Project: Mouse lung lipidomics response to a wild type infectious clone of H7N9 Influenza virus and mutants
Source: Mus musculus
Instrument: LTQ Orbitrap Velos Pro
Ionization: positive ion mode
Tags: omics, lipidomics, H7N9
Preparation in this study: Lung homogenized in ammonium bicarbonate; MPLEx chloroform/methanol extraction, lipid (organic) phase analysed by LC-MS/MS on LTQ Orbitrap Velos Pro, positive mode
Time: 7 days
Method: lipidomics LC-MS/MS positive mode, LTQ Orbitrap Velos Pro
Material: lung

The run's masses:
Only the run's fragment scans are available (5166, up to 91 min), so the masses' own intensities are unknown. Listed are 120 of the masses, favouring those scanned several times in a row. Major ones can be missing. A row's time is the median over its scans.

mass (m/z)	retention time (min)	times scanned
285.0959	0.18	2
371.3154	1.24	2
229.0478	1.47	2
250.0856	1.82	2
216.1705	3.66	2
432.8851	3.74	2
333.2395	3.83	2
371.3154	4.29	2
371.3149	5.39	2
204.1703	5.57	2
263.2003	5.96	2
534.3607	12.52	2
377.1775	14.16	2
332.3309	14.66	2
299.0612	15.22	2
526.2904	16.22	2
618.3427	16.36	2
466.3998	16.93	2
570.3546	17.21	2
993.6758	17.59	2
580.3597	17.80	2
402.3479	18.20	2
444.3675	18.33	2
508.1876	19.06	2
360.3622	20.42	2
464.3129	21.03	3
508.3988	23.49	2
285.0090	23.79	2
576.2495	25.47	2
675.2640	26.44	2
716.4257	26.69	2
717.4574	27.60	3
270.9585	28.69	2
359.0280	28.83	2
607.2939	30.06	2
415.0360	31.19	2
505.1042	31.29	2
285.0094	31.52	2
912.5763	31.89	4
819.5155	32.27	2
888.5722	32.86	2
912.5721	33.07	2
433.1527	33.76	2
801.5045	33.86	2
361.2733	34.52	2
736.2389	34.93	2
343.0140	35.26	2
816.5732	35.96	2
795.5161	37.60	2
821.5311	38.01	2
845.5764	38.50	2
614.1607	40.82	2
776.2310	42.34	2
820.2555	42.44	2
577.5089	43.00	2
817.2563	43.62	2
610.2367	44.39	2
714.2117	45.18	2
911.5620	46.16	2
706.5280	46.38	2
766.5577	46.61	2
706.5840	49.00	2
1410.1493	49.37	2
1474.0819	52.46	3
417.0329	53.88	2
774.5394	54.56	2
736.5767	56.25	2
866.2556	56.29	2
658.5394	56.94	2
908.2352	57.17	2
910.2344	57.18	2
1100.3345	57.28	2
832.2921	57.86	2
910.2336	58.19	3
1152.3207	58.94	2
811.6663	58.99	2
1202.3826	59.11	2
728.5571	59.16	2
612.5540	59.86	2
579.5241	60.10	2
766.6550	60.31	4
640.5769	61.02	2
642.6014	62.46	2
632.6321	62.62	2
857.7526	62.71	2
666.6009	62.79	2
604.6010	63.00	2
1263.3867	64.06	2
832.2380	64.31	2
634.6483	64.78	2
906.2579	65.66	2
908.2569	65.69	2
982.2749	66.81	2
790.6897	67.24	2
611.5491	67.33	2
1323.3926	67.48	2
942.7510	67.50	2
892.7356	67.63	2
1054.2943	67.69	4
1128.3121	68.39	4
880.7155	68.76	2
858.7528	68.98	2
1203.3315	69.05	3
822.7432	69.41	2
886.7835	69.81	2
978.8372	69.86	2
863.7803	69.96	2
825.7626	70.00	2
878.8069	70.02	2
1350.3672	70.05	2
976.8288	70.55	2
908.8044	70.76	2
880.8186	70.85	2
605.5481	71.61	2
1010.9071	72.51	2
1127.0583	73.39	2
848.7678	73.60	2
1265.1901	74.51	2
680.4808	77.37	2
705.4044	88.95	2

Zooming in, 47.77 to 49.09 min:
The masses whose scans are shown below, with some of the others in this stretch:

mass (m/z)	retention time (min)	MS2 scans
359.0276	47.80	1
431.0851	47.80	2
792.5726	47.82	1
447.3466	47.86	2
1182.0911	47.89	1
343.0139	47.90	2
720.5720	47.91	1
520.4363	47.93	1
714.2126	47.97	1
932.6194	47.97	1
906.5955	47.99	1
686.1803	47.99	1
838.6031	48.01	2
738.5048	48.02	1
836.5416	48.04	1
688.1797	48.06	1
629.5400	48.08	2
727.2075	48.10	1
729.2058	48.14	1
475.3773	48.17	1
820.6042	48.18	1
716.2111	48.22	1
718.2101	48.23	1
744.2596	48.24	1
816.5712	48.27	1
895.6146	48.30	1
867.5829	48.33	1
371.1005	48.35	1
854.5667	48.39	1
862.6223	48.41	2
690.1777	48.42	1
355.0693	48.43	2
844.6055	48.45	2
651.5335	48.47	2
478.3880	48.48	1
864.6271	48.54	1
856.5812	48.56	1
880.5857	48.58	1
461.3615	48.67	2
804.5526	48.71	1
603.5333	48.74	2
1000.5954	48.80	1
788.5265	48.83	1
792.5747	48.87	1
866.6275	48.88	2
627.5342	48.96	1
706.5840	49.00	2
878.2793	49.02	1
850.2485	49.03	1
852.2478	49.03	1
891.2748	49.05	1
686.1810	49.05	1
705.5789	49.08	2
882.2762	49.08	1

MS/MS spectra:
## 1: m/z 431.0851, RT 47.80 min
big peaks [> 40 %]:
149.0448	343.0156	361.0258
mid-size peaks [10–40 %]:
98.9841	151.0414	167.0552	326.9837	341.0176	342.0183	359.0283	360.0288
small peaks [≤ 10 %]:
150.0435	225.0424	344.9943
Reads as metal adduct ion.

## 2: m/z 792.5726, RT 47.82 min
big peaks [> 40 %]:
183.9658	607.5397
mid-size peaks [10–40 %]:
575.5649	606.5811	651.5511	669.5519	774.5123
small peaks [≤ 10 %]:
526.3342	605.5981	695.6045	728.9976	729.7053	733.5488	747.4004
Ion formula probably C42H83NO10P+.

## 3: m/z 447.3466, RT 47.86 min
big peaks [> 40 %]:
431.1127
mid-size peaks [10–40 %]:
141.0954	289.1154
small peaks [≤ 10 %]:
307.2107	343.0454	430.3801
Ion formula probably C28H47O4+. This scan alone may not settle the call. Some main peaks are unassigned, so the spectrum may be mixed.

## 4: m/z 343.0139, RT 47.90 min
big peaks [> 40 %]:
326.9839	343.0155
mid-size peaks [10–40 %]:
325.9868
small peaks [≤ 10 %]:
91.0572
Tentative formulas, best first: C14H12KN2O4S+, score 0.44. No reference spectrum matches.

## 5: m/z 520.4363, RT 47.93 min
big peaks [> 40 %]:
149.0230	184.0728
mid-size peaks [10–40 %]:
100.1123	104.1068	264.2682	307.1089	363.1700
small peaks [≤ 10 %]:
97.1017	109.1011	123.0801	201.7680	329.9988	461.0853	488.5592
Small ions: 109.1011 C8H13+, 104.1068 C5H14NO+, 100.1123 C6H14N+, 97.1017 C7H13+. Often a marker: 104.1068 (choline); isomers are possible. Formula: undetermined. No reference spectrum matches.

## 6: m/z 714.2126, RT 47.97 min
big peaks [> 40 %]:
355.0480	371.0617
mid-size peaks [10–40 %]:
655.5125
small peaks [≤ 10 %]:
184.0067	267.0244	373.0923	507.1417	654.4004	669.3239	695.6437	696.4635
Tentative formulas, best first: C33H36N3O15+, score 0.14. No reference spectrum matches.

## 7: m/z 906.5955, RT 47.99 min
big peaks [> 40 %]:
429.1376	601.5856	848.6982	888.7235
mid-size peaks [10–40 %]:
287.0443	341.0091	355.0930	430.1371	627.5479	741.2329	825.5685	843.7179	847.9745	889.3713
Ion formula probably C47H87NO13P+. What was isolated is the M+2 isotope of that ion.

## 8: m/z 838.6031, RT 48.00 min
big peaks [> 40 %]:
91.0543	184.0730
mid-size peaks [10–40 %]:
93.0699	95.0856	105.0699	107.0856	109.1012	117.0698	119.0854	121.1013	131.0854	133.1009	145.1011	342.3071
Small ions: 145.1011 C11H13+, 133.1009 C10H13+, 131.0854 C10H11+, 121.1013 C9H13+, 119.0854 C9H11+, 117.0698 C9H9+, 109.1012 C8H13+, 107.0856 C8H11+, 105.0699 C8H9+, 95.0856 C7H11+, 93.0699 C7H9+, 91.0543 C7H7+. Often a marker: 91.0543 (benzyl or tropylium); isomers are possible. Formula: undetermined. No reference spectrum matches.

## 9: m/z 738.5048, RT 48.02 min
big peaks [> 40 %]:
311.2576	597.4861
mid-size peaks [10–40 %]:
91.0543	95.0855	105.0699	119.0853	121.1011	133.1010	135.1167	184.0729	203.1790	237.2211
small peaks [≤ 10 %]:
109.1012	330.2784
Composition C41H73NO8P+; not identified further. Likely class: Glycerophospholipids.
Peak formulas, by exact mass: 91.0543 C7H7+; 95.0855 C7H11+; 105.0699 C8H9+; 109.1012 C8H13+; 119.0853 C9H11+; 121.1011 C9H13+; 133.1010 C10H13+; 135.1167 C10H15+; 184.0729 C5H15NO4P+; 203.1790 C15H23+; 237.2211 C16H29O+; 311.2576 C19H35O3+; 330.2784 C22H36NO+

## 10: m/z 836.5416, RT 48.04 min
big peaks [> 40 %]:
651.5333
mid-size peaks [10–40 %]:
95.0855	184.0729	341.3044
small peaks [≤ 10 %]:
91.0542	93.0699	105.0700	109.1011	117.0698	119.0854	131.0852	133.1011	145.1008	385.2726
Level 3: PS 40:6 | C46H78NO10P | [M+H]+. Only the total of carbons and double bonds is known.
Peak formulas, by exact mass: 91.0542 C7H7+; 93.0699 C7H9+; 95.0855 C7H11+; 105.0700 C8H9+; 109.1011 C8H13+; 117.0698 C9H9+; 119.0854 C9H11+; 131.0852 C10H11+; 133.1011 C10H13+; 145.1008 C11H13+; 341.3044 C21H41O3+

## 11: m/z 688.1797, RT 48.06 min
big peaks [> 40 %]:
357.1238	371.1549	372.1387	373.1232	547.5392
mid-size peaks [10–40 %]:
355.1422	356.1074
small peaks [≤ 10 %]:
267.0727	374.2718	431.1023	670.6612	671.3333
Tentative formulas, best first: C31H36N3O11P2+, score 0.14. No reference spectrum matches.

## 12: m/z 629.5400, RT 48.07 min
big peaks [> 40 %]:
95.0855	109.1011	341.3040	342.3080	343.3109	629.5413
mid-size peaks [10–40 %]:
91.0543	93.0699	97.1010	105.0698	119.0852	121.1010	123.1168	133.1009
Small ions: 133.1009 C10H13+, 123.1168 C9H15+, 121.1010 C9H13+, 119.0852 C9H11+, 109.1011 C8H13+, 105.0698 C8H9+, 97.1010 C7H13+, 95.0855 C7H11+, 93.0699 C7H9+, 91.0543 C7H7+. Often a marker: 91.0543 (benzyl or tropylium); isomers are possible. Formula: undetermined. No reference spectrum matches.

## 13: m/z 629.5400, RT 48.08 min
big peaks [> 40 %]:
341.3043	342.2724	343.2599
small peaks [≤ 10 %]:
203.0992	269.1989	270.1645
Ion formula probably C41H71O4+. What was isolated is the M+2 isotope of that ion.

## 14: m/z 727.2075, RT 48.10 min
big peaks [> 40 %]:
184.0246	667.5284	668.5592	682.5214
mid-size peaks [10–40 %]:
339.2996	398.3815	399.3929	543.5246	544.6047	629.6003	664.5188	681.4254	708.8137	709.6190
Ion formula probably C32H39O19+. Some main peaks are unassigned, so the spectrum may be mixed.

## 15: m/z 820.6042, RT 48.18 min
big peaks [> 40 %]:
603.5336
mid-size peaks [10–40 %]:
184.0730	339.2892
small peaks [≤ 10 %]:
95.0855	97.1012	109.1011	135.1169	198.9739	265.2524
Ion formula probably C44H87NO10P+.
Peak formulas, by exact mass: 95.0855 C7H11+; 109.1011 C8H13+; 184.0730 C5H15NO4P+; 265.2524 C18H33O+; 339.2892 C21H39O3+; 603.5336 C39H71O4+

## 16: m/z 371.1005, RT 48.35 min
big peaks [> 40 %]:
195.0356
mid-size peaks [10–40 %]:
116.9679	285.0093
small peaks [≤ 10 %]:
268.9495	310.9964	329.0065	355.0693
Reads as siloxane background ion. This scan alone may not settle the call.

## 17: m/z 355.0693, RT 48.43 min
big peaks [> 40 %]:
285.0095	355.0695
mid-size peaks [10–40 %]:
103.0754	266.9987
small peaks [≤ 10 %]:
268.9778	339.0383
Reads as siloxane background ion.

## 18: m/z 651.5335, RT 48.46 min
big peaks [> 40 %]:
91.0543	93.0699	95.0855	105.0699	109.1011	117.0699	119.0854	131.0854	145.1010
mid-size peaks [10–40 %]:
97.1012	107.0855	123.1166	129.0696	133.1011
C43H71O4+; most likely C43H72O5 as [M+H-H2O]+. No structure assigned. Likely class: Glycerolipids.
Peak formulas, by exact mass: 91.0543 C7H7+; 93.0699 C7H9+; 95.0855 C7H11+; 97.1012 C7H13+; 105.0699 C8H9+; 107.0855 C8H11+; 109.1011 C8H13+; 117.0699 C9H9+; 119.0854 C9H11+; 123.1166 C9H15+; 129.0696 C10H9+; 131.0854 C10H11+; 133.1011 C10H13+; 145.1010 C11H13+

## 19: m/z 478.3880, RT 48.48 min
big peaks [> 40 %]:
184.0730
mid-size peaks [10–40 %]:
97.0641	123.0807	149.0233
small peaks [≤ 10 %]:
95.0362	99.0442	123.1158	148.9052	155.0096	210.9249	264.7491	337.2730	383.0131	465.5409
Small ions: 123.0807 C8H11O+, 99.0442 C5H7O2+. Formula: undetermined. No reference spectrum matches.

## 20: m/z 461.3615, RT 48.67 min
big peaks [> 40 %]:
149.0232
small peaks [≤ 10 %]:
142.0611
Ion formula probably C29H49O4+.
Peak formulas, by exact mass: 149.0232 C8H5O3+
Chance of each structure for C29H48O4 [M+H]+: 16% 1-O-decyl 2-O-undecyl benzene-1,2-dicarboxylate, CCCCCCCCCCCOC(=O)c1ccccc1C(=O)OCCCCCCCCCC; 5% 1-O-decyl 2-O-(9-methyldecyl) benzene-1,2-dicarboxylate, CCCCCCCCCCOC(=O)c1ccccc1C(=O)OCCCCCCCCC(C)C; 4% 1-O-hexadecyl 2-O-(3-methylbutyl) benzene-1,2-dicarboxylate, CCCCCCCCCCCCCCCCOC(=O)c1ccccc1C(=O)OCCC(C)C; 3% CCCCCCCCCCCCCCOC(=O)c1ccccc1C(=O)OC(C)CCC(C)C; 3% 2-O-(8-methylnonyl) 1-O-undecyl benzene-1,2-dicarboxylate, CCCCCCCCCCCOC(=O)c1ccccc1C(=O)OCCCCCCCC(C)C; 69% none of these

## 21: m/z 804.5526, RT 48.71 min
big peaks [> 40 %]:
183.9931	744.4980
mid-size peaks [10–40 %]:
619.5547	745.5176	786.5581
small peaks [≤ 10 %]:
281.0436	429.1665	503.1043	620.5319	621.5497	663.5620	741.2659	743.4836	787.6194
Ion formula probably C46H79NO8P+.

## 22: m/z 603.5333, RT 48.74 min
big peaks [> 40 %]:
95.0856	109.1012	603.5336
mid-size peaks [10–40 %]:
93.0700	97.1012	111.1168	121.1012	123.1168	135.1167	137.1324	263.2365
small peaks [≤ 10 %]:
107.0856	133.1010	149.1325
C39H71O4+; most likely C39H72O5 as [M+H-H2O]+. No structure assigned. Likely class: Glycerolipids.
Peak formulas, by exact mass: 93.0700 C7H9+; 95.0856 C7H11+; 97.1012 C7H13+; 107.0856 C8H11+; 109.1012 C8H13+; 111.1168 C8H15+; 121.1012 C9H13+; 123.1168 C9H15+; 133.1010 C10H13+; 135.1167 C10H15+; 137.1324 C10H17+; 149.1325 C11H17+; 263.2365 C18H31O+; 603.5336 precursor

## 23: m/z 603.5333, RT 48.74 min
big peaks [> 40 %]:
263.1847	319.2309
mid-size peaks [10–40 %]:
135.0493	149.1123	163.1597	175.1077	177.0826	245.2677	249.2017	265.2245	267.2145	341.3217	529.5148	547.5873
Composition C39H71O4+; not identified further. This scan alone may not settle the call.

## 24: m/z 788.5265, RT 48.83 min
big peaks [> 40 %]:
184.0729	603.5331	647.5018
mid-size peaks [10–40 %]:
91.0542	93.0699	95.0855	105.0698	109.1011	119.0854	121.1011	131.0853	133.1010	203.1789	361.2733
Small ions: 133.1010 C10H13+, 131.0853 C10H11+, 121.1011 C9H13+, 119.0854 C9H11+, 109.1011 C8H13+, 105.0698 C8H9+, 95.0855 C7H11+, 93.0699 C7H9+, 91.0542 C7H7+. Often a marker: 91.0542 (benzyl or tropylium); isomers are possible. Formula: undetermined. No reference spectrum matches.

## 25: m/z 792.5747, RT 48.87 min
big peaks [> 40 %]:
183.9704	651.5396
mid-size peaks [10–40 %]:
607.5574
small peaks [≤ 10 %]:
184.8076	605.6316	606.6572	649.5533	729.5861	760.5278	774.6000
Ion formula probably C42H83NO10P+. Some main peaks are unassigned, so the spectrum may be mixed.

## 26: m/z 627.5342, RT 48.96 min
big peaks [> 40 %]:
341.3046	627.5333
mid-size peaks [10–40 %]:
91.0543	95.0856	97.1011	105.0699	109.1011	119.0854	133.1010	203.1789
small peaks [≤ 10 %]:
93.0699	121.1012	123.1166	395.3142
C41H71O4+; most likely C41H72O5 as [M+H-H2O]+. No structure assigned. Likely class: Glycerolipids.
Peak formulas, by exact mass: 91.0543 C7H7+; 93.0699 C7H9+; 95.0856 C7H11+; 97.1011 C7H13+; 105.0699 C8H9+; 109.1011 C8H13+; 119.0854 C9H11+; 121.1012 C9H13+; 123.1166 C9H15+; 133.1010 C10H13+; 203.1789 C15H23+; 341.3046 C21H41O3+; 395.3142 C24H43O4+; 627.5333 precursor

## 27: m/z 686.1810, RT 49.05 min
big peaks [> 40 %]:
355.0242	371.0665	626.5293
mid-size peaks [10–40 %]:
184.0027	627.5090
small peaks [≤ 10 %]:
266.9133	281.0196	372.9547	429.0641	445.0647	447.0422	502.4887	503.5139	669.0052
Reads as siloxane background ion. This scan alone may not settle the call.

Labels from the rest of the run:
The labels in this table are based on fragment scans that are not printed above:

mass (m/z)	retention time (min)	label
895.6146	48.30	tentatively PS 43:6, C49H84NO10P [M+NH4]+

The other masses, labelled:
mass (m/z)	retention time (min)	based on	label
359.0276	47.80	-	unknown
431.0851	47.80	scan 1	probably a metal adduct ion
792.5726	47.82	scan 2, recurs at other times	tentatively C42H83NO10P+ (perhaps background, or a peak's tail)
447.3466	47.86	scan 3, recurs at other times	tentatively C28H47O4+ (the spectrum may be mixed) (perhaps background, or a peak's tail)
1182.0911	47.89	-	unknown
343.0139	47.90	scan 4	unknown
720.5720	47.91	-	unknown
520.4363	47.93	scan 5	unknown
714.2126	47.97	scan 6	unknown
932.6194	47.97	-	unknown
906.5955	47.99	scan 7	perhaps an isotope peak of C47H87NO13P+
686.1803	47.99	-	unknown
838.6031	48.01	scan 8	unknown
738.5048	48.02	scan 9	C41H73NO8P+
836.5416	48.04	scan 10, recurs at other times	PS 40:6, C46H78NO10P [M+H]+ (perhaps background, or a peak's tail)
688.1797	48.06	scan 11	unknown
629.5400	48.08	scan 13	perhaps an isotope peak of C41H71O4+
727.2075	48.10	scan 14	tentatively C32H39O19+ (the spectrum may be mixed)
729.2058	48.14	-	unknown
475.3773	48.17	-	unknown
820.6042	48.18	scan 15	tentatively C44H87NO10P+
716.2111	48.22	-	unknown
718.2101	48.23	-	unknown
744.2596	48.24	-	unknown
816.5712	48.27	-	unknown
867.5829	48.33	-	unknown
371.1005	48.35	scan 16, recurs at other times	probably a siloxane background ion (perhaps background, or a peak's tail)
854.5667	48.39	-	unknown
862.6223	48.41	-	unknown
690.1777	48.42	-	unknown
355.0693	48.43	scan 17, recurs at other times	probably a siloxane background ion (perhaps background, or a peak's tail)
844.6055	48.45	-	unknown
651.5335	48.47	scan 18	probably C43H72O5 [M+H-H2O]+
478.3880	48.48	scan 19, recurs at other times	unknown (perhaps background, or a peak's tail)
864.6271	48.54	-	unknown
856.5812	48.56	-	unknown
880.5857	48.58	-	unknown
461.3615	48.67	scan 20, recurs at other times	tentatively C29H49O4+ (perhaps background, or a peak's tail)
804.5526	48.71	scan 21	tentatively C46H79NO8P+
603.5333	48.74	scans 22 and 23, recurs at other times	probably C39H72O5 [M+H-H2O]+ (perhaps background, or a peak's tail)
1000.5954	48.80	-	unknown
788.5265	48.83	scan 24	unknown
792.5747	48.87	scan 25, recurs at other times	tentatively C42H83NO10P+ (the spectrum may be mixed) (perhaps background, or a peak's tail)
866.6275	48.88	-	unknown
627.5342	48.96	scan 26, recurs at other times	probably C41H72O5 [M+H-H2O]+ (perhaps background, or a peak's tail)
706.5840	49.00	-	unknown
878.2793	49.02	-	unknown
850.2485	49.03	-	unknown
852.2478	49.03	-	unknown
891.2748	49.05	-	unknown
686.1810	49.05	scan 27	probably a siloxane background ion
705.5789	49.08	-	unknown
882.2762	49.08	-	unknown